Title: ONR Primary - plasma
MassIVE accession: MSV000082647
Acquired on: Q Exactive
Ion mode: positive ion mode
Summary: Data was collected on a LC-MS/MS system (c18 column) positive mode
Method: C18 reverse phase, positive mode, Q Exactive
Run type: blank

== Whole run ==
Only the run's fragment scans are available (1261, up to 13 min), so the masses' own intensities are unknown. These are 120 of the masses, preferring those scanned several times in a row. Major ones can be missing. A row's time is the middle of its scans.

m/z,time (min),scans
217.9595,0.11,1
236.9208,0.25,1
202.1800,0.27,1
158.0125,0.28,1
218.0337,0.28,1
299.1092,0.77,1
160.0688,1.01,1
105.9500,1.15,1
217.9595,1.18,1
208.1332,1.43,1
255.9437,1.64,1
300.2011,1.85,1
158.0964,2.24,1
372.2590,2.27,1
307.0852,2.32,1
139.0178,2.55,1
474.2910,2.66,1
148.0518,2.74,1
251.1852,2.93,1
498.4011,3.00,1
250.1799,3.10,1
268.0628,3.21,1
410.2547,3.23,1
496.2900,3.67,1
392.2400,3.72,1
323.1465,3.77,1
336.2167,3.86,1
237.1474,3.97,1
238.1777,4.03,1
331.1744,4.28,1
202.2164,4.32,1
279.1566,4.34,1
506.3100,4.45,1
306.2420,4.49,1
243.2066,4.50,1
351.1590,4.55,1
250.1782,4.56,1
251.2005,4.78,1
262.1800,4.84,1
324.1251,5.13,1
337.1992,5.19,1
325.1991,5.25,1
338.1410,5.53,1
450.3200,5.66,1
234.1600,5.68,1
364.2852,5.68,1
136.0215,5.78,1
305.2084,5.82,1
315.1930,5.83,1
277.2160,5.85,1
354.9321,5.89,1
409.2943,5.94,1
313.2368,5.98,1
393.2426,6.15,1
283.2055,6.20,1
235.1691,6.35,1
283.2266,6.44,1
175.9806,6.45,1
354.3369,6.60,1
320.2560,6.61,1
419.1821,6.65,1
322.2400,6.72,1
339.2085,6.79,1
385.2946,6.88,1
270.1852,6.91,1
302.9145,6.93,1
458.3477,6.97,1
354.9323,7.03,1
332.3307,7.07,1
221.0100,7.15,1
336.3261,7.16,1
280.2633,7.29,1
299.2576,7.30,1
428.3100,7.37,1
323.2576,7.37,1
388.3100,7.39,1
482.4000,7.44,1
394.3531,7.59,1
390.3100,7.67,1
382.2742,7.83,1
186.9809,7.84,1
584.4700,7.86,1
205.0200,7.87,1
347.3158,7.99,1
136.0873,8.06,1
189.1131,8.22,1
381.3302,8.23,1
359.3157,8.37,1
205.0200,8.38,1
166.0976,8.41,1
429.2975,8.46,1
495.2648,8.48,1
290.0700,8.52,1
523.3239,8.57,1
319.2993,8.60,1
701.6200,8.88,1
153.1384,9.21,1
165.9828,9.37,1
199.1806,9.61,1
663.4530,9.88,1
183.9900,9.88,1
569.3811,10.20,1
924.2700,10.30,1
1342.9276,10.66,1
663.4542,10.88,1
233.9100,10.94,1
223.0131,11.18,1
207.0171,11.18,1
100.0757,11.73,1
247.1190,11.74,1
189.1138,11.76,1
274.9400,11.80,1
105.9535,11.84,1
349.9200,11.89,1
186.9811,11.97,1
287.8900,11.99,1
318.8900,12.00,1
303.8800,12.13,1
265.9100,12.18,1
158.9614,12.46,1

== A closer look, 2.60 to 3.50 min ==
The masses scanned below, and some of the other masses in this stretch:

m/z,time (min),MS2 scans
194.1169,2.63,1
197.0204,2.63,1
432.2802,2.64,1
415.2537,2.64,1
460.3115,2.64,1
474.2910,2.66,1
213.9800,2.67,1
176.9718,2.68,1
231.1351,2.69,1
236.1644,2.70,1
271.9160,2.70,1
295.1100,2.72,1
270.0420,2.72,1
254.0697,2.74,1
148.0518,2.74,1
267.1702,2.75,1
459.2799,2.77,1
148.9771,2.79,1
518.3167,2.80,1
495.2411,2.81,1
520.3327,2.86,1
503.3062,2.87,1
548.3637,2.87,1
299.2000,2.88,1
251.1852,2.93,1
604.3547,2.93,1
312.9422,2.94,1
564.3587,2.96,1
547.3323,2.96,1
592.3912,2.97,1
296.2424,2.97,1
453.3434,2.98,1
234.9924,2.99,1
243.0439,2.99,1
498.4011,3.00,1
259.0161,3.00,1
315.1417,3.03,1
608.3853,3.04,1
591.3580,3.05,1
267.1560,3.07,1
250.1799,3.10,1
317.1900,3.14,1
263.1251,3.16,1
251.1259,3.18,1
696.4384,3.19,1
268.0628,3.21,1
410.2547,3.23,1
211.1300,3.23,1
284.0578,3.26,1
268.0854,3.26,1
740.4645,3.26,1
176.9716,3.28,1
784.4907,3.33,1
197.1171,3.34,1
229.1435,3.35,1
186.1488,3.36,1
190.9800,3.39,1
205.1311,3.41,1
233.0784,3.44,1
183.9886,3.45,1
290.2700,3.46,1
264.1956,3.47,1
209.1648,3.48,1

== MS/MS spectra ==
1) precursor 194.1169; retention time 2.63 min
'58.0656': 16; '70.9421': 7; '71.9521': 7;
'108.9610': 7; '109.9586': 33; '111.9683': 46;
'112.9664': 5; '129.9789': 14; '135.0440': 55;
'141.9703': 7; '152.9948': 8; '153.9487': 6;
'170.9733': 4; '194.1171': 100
Best ion formula, uncertain: C11H16NO2+. This scan alone may not settle the call.

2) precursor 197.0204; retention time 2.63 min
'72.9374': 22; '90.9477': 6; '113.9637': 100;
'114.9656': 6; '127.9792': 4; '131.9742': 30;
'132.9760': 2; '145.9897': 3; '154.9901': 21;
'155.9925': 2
Likely inorganic or metal-containing ion.

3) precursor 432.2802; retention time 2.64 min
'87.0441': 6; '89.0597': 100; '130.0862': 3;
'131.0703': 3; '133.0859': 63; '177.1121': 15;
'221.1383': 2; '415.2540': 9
Likely Nonaethylene glycol, OCCOCCOCCOCCOCCOCCOCCOCCOCCO (C18H38O10, [M+NH4]+). Likely class: Organooxygen compounds.
Candidates for C18H38O10 [M+NH4]+, with the chance of each:
  Nonaethylene glycol, OCCOCCOCCOCCOCCOCCOCCOCCOCCO, p=88%
  none of these, p=12%
Peak formulas, by exact mass:
  m/z 87.0441 C4H7O2+
  m/z 89.0597 C4H9O2+ (piece *CCOCCO)
  m/z 133.0859 C6H13O3+ (piece *CCOCCOCCO)
  m/z 177.1121 C8H17O4+ (piece *CCOCCOCCOCCO)
  m/z 415.2540 C18H39O10+

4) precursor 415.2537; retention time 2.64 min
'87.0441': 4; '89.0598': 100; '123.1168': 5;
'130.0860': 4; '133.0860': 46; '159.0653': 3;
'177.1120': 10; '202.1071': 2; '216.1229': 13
Elutes with scan 3, and together they fit one molecule, C18H38O10, as [M+NH4]+ there and [M+H]+ here. Best structure, with high confidence: Nonaethylene glycol, OCCOCCOCCOCCOCCOCCOCCOCCOCCO (C18H38O10, [M+H]+).
Candidates for C18H38O10 [M+H]+, with the chance of each:
  Nonaethylene glycol, OCCOCCOCCOCCOCCOCCOCCOCCOCCO, p=91%
  none of these, p=9%
Peak formulas, by exact mass:
  m/z 87.0441 C4H7O2+
  m/z 89.0598 C4H9O2+ (piece *CCOCCO)
  m/z 123.1168 C9H15+
  m/z 133.0860 C6H13O3+ (piece *CCOCCOCCO)
  m/z 177.1120 C8H17O4+ (piece *CCOCCOCCOCCO)

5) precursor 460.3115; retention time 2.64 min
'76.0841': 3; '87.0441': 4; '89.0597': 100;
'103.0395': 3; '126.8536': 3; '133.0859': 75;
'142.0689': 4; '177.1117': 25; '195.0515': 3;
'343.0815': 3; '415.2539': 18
[M+NH4]+ of C20H42O10; best candidate, uncertain: PEG-10EO, CCOCCOCCOCCOCCOCCOCCOCCOCCOCCO.
Candidates for C20H42O10 [M+NH4]+, with the chance of each:
  PEG-10EO, CCOCCOCCOCCOCCOCCOCCOCCOCCOCCO, p=54%
  none of these, p=46%
Peak formulas, by exact mass:
  m/z 89.0597 C4H9O2+
  m/z 133.0859 C6H13O3+
  m/z 177.1117 C8H17O4+
  m/z 415.2539 C18H39O10+

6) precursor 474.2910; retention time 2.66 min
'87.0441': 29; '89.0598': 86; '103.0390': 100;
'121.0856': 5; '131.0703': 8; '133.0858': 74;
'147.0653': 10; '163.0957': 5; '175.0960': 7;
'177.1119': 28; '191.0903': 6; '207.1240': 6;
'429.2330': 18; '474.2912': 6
Ion C20H44NO11+, likely [M+NH4]+ of C20H40O11; structure open.
Candidates for C20H40O11 [M+NH4]+, with the chance of each:
  CCOC(=O)COCCOCCOCCOCCOCCOCCOCCOCCO (in silico), p=19%
  none of these, p=81%
Peak formulas, by exact mass:
  m/z 87.0441 C4H7O2+
  m/z 89.0598 C4H9O2+
  m/z 103.0390 C4H7O3+
  m/z 121.0856 C5H13O3+
  m/z 131.0703 C6H11O3+
  m/z 133.0858 C6H13O3+
  m/z 147.0653 C6H11O4+
  m/z 163.0957 C7H15O4+
  m/z 175.0960 C8H15O4+
  m/z 177.1119 C8H17O4+
  m/z 429.2330 C18H37O11+
  m/z 474.2912 C20H44NO11+ precursor

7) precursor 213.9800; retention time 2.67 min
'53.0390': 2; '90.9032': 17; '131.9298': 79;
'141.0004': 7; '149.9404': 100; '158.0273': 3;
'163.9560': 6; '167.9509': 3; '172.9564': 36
Likely inorganic or metal-containing ion.

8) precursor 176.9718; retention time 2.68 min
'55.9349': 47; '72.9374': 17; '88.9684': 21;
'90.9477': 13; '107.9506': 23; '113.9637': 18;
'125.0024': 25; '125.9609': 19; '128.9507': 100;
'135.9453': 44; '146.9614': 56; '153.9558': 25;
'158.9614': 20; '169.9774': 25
Likely inorganic or metal-containing ion.

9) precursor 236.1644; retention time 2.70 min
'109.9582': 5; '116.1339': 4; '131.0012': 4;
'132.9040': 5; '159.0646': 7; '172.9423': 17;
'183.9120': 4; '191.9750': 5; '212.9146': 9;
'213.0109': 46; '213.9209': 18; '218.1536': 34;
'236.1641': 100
Best ion formula, uncertain: C14H22NO2+. This scan alone may not settle the call.

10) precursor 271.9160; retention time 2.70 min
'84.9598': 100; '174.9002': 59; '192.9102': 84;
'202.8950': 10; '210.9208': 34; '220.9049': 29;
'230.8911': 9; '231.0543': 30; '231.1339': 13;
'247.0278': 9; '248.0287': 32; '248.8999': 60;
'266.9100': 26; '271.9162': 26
Likely inorganic or metal-containing ion.

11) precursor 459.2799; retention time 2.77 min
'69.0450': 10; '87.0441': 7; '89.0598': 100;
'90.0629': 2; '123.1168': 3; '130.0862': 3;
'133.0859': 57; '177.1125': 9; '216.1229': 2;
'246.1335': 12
Likely decaethylene glycol, OCCOCCOCCOCCOCCOCCOCCOCCOCCOCCO (C20H42O11, [M+H]+).
Candidates for C20H42O11 [M+H]+, with the chance of each:
  decaethylene glycol, OCCOCCOCCOCCOCCOCCOCCOCCOCCOCCO, p=90%
  none of these, p=10%
Peak formulas, by exact mass:
  m/z 87.0441 C4H7O2+
  m/z 89.0598 C4H9O2+ (piece *CCOCCO)
  m/z 133.0859 C6H13O3+ (piece *CCOCCOCCO)
  m/z 177.1125 C8H17O4+ (piece *CCOCCOCCOCCO)

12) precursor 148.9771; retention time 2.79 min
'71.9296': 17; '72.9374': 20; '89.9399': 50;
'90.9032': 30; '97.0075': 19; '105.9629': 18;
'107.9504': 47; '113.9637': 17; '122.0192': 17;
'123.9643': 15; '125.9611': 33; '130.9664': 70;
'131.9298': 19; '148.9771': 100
Likely inorganic or metal-containing ion.

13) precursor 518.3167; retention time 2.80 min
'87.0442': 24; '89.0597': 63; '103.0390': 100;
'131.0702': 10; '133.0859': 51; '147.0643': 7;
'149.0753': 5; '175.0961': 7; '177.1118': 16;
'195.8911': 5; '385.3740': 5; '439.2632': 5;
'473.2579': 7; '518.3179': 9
Ion C22H48NO12+, likely [M+NH4]+ of C22H44O12; structure open.
Candidates for C22H44O12 [M+NH4]+, with the chance of each:
  CCOC(=O)COCCOCCOCCOCCOCCOCCOCCOCCOCCO (in silico), p=20%
  COC(=O)CCOCCOCCOCCOCCOCCOCCOCCOCCOCCO, p=3%
  none of these, p=77%
Peak formulas, by exact mass:
  m/z 87.0442 C4H7O2+
  m/z 89.0597 C4H9O2+
  m/z 103.0390 C4H7O3+
  m/z 131.0702 C6H11O3+
  m/z 133.0859 C6H13O3+
  m/z 147.0643 C6H11O4+
  m/z 175.0961 C8H15O4+
  m/z 177.1118 C8H17O4+
  m/z 473.2579 C20H41O12+
  m/z 518.3179 C22H48NO12+ precursor

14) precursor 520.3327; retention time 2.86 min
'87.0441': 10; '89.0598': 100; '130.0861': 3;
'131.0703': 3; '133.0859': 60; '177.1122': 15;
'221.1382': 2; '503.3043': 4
[M+NH4]+ of undecaethylene glycol (C22H46O12); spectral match. C(COCCOCCOCCOCCOCCOCCOCCOCCO)OCCOCCO Regioisomers cannot be ruled out by MS2.
Peak formulas, by exact mass:
  m/z 87.0441 C4H7O2+
  m/z 89.0598 C4H9O2+ (piece *CCOCCO)
  m/z 131.0703 C6H11O3+
  m/z 133.0859 C6H13O3+ (piece *CCOCCOCCO)
  m/z 177.1122 C8H17O4+ (piece *CCOCCOCCOCCO)
  m/z 221.1382 C10H21O5+ (piece *CCOCCOCCOCCOCCO)

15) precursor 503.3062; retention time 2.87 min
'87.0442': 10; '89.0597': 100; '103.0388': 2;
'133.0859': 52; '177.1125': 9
Elutes with scan 14, and the two masses fit one molecule, C22H46O12, as [M+NH4]+ there and [M+H]+ here. Neutral formula C22H46O12 ([M+H]+); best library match undecaethylene glycol, SMILES OCCOCCOCCOCCOCCOCCOCCOCCOCCOCCOCCO. Stereochemistry is not determined.
Peak formulas, by exact mass:
  m/z 87.0442 C4H7O2+
  m/z 89.0597 C4H9O2+ (piece *CCOCCO)
  m/z 133.0859 C6H13O3+ (piece *CCOCCOCCO)
  m/z 177.1125 C8H17O4+ (piece *CCOCCOCCOCCO)

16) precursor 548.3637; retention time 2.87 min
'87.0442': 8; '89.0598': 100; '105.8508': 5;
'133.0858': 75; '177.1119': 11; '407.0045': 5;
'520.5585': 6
Ion C24H54NO12+, likely [M+NH4]+ of C24H50O12; structure open.
Candidates for C24H50O12 [M+NH4]+, with the chance of each:
  CCOCCOCCOCCOCCOCCOCCOCCOCCOCCOCCOCCO (in silico), p=13%
  none of these, p=87%
Peak formulas, by exact mass:
  m/z 87.0442 C4H7O2+
  m/z 89.0598 C4H9O2+
  m/z 133.0858 C6H13O3+
  m/z 177.1119 C8H17O4+

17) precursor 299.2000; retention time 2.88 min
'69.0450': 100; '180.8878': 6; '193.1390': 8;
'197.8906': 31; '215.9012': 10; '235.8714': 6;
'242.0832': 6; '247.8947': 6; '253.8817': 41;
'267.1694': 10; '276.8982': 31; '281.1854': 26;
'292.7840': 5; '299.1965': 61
By mass alone: 69.0450 C3H5N2+.

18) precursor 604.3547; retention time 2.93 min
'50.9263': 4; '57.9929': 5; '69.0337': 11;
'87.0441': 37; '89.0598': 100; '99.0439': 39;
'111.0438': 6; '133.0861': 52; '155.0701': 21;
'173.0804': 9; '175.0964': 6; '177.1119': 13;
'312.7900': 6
Ion C26H54NO14+, likely [M+NH4]+ of C26H50O14; structure open.
Candidates for C26H50O14 [M+NH4]+, with the chance of each:
  OCCOCCOCCOCCOCCOC1COC2C(OCCOCCOCCOCCOCCO)COC12 (in silico), p=11%
  OCCOCCOCCOCCOCCOCCOC1COC2C(OCCOCCOCCOCCO)COC12 (in silico), p=4%
  none of these, p=85%
Peak formulas, by exact mass:
  m/z 69.0337 C4H5O+
  m/z 87.0441 C4H7O2+
  m/z 89.0598 C4H9O2+
  m/z 99.0439 C5H7O2+
  m/z 111.0438 C6H7O2+
  m/z 133.0861 C6H13O3+
  m/z 155.0701 C8H11O3+
  m/z 173.0804 C8H13O4+
  m/z 175.0964 C8H15O4+
  m/z 177.1119 C8H17O4+

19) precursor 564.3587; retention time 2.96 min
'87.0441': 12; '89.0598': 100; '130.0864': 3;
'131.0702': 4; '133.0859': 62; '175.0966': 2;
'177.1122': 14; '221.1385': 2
Putatively dodecaethylene glycol (C24H50O13, [M+NH4]+): OCCOCCOCCOCCOCCOCCOCCOCCOCCOCCOCCOCCO.
Peak formulas, by exact mass:
  m/z 87.0441 C4H7O2+
  m/z 89.0598 C4H9O2+ (piece *CCOCCO)
  m/z 131.0702 C6H11O3+
  m/z 133.0859 C6H13O3+ (piece *CCOCCOCCO)
  m/z 175.0966 C8H15O4+
  m/z 177.1122 C8H17O4+ (piece *CCOCCOCCOCCO)
  m/z 221.1385 C10H21O5+ (piece *CCOCCOCCOCCOCCO)

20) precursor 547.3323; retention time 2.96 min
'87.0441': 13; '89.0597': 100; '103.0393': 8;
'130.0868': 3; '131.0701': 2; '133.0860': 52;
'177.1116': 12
Elutes with scan 19, and together they fit one molecule, C24H50O13, as [M+NH4]+ there and [M+H]+ here. Likely dodecaethylene glycol, OCCOCCOCCOCCOCCOCCOCCOCCOCCOCCOCCOCCO (C24H50O13, [M+H]+).
Candidates for C24H50O13 [M+H]+, with the chance of each:
  dodecaethylene glycol, OCCOCCOCCOCCOCCOCCOCCOCCOCCOCCOCCOCCO, p=84%
  none of these, p=16%
Peak formulas, by exact mass:
  m/z 87.0441 C4H7O2+
  m/z 89.0597 C4H9O2+ (piece *CCOCCO)
  m/z 103.0393 C4H7O3+
  m/z 133.0860 C6H13O3+ (piece *CCOCCOCCO)
  m/z 177.1116 C8H17O4+ (piece *CCOCCOCCOCCO)

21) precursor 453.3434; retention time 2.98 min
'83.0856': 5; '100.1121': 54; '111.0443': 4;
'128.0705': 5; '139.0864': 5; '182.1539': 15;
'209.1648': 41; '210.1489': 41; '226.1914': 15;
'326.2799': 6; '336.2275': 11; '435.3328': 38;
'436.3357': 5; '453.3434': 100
The ion is C24H45N4O4+.
Peak formulas, by exact mass:
  m/z 83.0856 C6H11+
  m/z 100.1121 C6H14N+
  m/z 111.0443 C6H7O2+
  m/z 128.0705 C6H10NO2+
  m/z 139.0864 C7H11N2O+
  m/z 182.1539 C11H20NO+
  m/z 209.1648 C12H21N2O+
  m/z 210.1489 C12H20NO2+
  m/z 226.1914 C12H24N3O+
  m/z 326.2799 C18H36N3O2+
  m/z 336.2275 C18H30N3O3+
  m/z 435.3328 C24H43N4O3+
  m/z 453.3434 C24H45N4O4+ precursor

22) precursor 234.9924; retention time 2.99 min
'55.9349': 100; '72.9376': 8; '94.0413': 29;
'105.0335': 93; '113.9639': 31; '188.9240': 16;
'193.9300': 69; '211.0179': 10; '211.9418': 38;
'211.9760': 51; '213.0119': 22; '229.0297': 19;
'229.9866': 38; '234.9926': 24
Likely inorganic or metal-containing ion.

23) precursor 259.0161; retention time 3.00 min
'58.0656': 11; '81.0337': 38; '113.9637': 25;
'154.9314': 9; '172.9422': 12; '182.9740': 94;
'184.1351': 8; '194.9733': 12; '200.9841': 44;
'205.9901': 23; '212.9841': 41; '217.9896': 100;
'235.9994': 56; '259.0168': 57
Likely inorganic or metal-containing ion.

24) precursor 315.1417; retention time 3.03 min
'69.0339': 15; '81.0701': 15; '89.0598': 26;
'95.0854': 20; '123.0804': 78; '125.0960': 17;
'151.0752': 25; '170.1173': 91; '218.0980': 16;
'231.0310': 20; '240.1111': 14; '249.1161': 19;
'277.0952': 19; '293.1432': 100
By mass alone: 125.0960 C8H13O+, 123.0804 C8H11O+, 95.0854 C7H11+, 89.0598 C4H9O2+, 81.0701 C6H9+, 69.0339 C4H5O+. Commonly read as 89.0598 (polyethylene glycol unit), though other structures fit.

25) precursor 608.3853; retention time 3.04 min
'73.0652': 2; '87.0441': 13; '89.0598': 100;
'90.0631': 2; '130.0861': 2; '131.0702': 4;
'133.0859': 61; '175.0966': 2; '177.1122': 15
[M+NH4]+ of C26H54O14. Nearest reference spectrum HO-PEG13-OH, OCCOCCOCCOCCOCCOCCOCCOCCOCCOCCOCCOCCOCCO; the fit is partial, so an isomer is as likely.
Peak formulas, by exact mass:
  m/z 73.0652 C4H9O+
  m/z 87.0441 C4H7O2+
  m/z 89.0598 C4H9O2+
  m/z 133.0859 C6H13O3+
  m/z 177.1122 C8H17O4+

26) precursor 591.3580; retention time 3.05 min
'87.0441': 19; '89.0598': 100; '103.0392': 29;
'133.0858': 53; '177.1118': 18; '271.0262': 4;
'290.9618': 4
Elutes with scan 25, and together they fit one molecule, C26H54O14, as [M+NH4]+ there and [M+H]+ here. Best structure, with high confidence: HO-PEG13-OH, OCCOCCOCCOCCOCCOCCOCCOCCOCCOCCOCCOCCOCCO (C26H54O14, [M+H]+).
Candidates for C26H54O14 [M+H]+, with the chance of each:
  HO-PEG13-OH, OCCOCCOCCOCCOCCOCCOCCOCCOCCOCCOCCOCCOCCO, p=95%
  none of these, p=5%
Peak formulas, by exact mass:
  m/z 87.0441 C4H7O2+
  m/z 89.0598 C4H9O2+ (piece *CCOCCO)
  m/z 103.0392 C4H7O3+
  m/z 133.0858 C6H13O3+ (piece *CCOCCOCCO)
  m/z 177.1118 C8H17O4+ (piece *CCOCCOCCOCCO)

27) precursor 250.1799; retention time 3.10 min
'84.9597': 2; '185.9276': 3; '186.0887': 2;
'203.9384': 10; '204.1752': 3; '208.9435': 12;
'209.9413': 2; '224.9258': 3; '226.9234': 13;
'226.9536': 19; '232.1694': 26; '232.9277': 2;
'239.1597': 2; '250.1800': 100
Ion C15H24NO2+, likely [M+H]+ of C15H23NO2; structure open.

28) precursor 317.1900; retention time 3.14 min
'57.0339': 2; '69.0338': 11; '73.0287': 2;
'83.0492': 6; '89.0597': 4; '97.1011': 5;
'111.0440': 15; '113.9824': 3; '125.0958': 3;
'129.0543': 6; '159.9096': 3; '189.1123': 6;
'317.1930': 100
Tentative formulas, best first: C15H29N2O3S+ 0.08. By mass alone: 125.0958 C8H13O+, 111.0440 C6H7O2+, 97.1011 C7H13+, 89.0597 C4H9O2+, 83.0492 C5H7O+, 73.0287 C3H5O2+, 69.0338 C4H5O+, 57.0339 C3H5O+. Commonly read as 89.0597 (polyethylene glycol unit), though other structures fit.

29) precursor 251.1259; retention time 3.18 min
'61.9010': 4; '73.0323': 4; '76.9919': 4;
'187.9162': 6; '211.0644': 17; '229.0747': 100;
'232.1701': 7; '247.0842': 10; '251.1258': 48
Best ion formula, uncertain: C12H20NaO4+. Another ion of the same compound would help confirm this. Much of the strong signal is not assigned to this ion.

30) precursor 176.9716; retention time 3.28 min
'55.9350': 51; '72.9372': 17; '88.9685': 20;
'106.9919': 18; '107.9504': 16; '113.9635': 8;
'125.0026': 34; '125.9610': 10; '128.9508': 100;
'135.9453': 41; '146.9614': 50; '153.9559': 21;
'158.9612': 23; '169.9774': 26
Likely inorganic or metal-containing ion.

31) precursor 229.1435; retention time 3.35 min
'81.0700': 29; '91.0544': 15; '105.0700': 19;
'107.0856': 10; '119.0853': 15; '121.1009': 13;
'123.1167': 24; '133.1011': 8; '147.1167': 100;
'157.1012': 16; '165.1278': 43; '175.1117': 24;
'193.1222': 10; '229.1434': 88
C12H20O4, [M+H]+: FA 12:2;O2 or an isomer (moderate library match). Only the carbons, unsaturation and extra oxygens of the chain are known.
Peak formulas, by exact mass:
  m/z 81.0700 C6H9+
  m/z 91.0544 C7H7+
  m/z 105.0700 C8H9+
  m/z 107.0856 C8H11+
  m/z 119.0853 C9H11+
  m/z 121.1009 C9H13+
  m/z 123.1167 C9H15+
  m/z 133.1011 C10H13+
  m/z 147.1167 C11H15+
  m/z 157.1012 C12H13+
  m/z 165.1278 C11H17O+
  m/z 175.1117 C12H15O+
  m/z 193.1222 C12H17O2+
  m/z 229.1434 C12H21O4+ precursor

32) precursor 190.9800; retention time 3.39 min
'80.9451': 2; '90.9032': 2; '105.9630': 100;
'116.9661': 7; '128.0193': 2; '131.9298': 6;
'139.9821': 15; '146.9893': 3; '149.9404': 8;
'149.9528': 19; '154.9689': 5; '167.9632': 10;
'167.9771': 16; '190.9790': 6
Likely inorganic or metal-containing ion.

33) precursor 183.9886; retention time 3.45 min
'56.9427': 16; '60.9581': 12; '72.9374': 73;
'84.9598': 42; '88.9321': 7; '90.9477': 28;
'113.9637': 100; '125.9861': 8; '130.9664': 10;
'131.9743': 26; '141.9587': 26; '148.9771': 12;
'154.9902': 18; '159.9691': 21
Likely inorganic or metal-containing ion.

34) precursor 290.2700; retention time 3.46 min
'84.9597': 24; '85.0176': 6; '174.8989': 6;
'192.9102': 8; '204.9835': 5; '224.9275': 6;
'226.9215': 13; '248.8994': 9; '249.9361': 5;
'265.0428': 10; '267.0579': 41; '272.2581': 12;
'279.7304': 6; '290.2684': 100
The ion is C16H36NO3+. This scan alone may not settle the call.

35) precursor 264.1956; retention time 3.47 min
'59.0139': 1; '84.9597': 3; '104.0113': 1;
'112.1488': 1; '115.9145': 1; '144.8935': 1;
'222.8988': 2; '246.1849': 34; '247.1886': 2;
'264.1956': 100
Ion C16H26NO2+, likely [M+H]+ of C16H25NO2; structure open.
Candidates for C16H25NO2 [M+H]+, with the chance of each:
  Fawcettimine, CC1CC2CC(=O)C3CCCN4CCCC23C4(O)C1, p=17%
  Lycodoline, CC1CC2CC(=O)C3CCCN4CCCC2(O)C34C1, p=11%
  CC1CC2CC3OC24C(O)CCN2CCCC3C24C1, p=7%
  none of these, p=65%
Peak formulas, by exact mass:
  m/z 246.1849 C16H24NO+
  m/z 264.1956 C16H26NO2+ precursor

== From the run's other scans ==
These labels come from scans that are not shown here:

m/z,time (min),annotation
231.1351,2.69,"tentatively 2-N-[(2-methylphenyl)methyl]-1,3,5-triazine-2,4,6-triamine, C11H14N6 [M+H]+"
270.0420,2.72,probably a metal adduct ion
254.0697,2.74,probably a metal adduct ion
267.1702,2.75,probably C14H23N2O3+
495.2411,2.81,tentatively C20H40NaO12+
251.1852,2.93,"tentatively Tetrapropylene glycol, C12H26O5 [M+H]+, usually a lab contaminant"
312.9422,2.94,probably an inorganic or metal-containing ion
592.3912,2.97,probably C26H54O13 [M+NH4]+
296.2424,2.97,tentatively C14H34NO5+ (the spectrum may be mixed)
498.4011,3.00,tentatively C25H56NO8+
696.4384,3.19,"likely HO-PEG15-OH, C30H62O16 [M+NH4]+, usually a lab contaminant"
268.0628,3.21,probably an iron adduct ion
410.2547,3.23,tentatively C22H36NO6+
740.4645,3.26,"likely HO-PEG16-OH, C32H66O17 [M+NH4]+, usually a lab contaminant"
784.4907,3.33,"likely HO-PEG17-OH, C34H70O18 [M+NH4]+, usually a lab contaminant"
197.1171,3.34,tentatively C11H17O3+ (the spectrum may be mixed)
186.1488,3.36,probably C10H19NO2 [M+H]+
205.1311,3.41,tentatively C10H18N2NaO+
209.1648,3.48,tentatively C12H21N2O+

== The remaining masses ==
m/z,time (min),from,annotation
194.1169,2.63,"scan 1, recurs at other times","tentatively C11H16NO2+ (perhaps background, or a peak's tail)"
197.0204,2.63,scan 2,probably an inorganic or metal-containing ion
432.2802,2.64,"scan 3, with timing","probably [M+NH4]+ of the molecule that gives 415.2537 (Nonaethylene glycol), usually a lab contaminant"
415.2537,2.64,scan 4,"Nonaethylene glycol, C18H38O10 [M+H]+, usually a lab contaminant"
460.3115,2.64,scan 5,"tentatively PEG-10EO, C20H42O10 [M+NH4]+, usually a lab contaminant"
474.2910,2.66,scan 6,probably C20H40O11 [M+NH4]+
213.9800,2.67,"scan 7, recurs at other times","probably an inorganic or metal-containing ion (perhaps background, or a peak's tail)"
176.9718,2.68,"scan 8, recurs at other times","probably an inorganic or metal-containing ion (perhaps background, or a peak's tail)"
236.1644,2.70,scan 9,tentatively C14H22NO2+
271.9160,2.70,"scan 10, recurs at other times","probably an inorganic or metal-containing ion (perhaps background, or a peak's tail)"
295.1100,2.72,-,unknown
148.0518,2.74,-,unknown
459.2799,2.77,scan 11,"likely decaethylene glycol, C20H42O11 [M+H]+, usually a lab contaminant"
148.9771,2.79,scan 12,probably an inorganic or metal-containing ion
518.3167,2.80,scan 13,probably C22H44O12 [M+NH4]+
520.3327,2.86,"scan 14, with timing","probably [M+NH4]+ of the molecule that gives 503.3062 (putatively undecaethylene glycol), usually a lab contaminant"
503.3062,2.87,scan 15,"putatively undecaethylene glycol, C22H46O12 [M+H]+, usually a lab contaminant"
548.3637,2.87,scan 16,probably C24H50O12 [M+NH4]+
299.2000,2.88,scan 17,unknown
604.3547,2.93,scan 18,probably C26H50O14 [M+NH4]+
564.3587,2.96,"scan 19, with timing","probably [M+NH4]+ of the molecule that gives 547.3323 (likely dodecaethylene glycol), usually a lab contaminant"
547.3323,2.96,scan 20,"likely dodecaethylene glycol, C24H50O13 [M+H]+, usually a lab contaminant"
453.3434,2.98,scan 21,C24H45N4O4+
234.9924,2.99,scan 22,probably an inorganic or metal-containing ion
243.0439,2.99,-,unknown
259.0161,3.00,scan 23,probably an inorganic or metal-containing ion
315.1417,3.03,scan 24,unknown
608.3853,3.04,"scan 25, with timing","probably [M+NH4]+ of the molecule that gives 591.3580 (HO-PEG13-OH), usually a lab contaminant"
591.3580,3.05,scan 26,"HO-PEG13-OH, C26H54O14 [M+H]+, usually a lab contaminant"
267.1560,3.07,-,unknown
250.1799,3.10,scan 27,probably C15H23NO2 [M+H]+
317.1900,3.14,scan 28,unknown
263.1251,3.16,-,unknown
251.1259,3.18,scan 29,tentatively C12H20NaO4+ (the spectrum may be mixed)
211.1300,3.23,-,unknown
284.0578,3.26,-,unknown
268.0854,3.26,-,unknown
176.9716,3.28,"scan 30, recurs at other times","probably an inorganic or metal-containing ion (perhaps background, or a peak's tail)"
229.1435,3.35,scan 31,"tentatively FA 12:2;O2 or an isomer, C12H20O4 [M+H]+"
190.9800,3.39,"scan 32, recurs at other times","probably an inorganic or metal-containing ion (perhaps background, or a peak's tail)"
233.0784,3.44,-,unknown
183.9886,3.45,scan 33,probably an inorganic or metal-containing ion
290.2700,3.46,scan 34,probably C16H36NO3+
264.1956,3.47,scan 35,probably C16H25NO2 [M+H]+

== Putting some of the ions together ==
- At 2.64 min, 2 masses probably come from one molecule, Nonaethylene glycol (C18H38O10), usually a lab contaminant: 415.2537 [M+H]+ and 432.2802 [M+NH4]+.
- At 2.87 min, 2 masses probably come from one molecule, putatively undecaethylene glycol (C22H46O12), usually a lab contaminant: 503.3062 [M+H]+ and 520.3327 [M+NH4]+.
- At 2.96 min, 2 masses probably come from one molecule, likely dodecaethylene glycol (C24H50O13), usually a lab contaminant: 547.3323 [M+H]+ and 564.3587 [M+NH4]+.
- At 3.05 min, 2 masses probably come from one molecule, HO-PEG13-OH (C26H54O14), usually a lab contaminant: 591.3580 [M+H]+ and 608.3853 [M+NH4]+.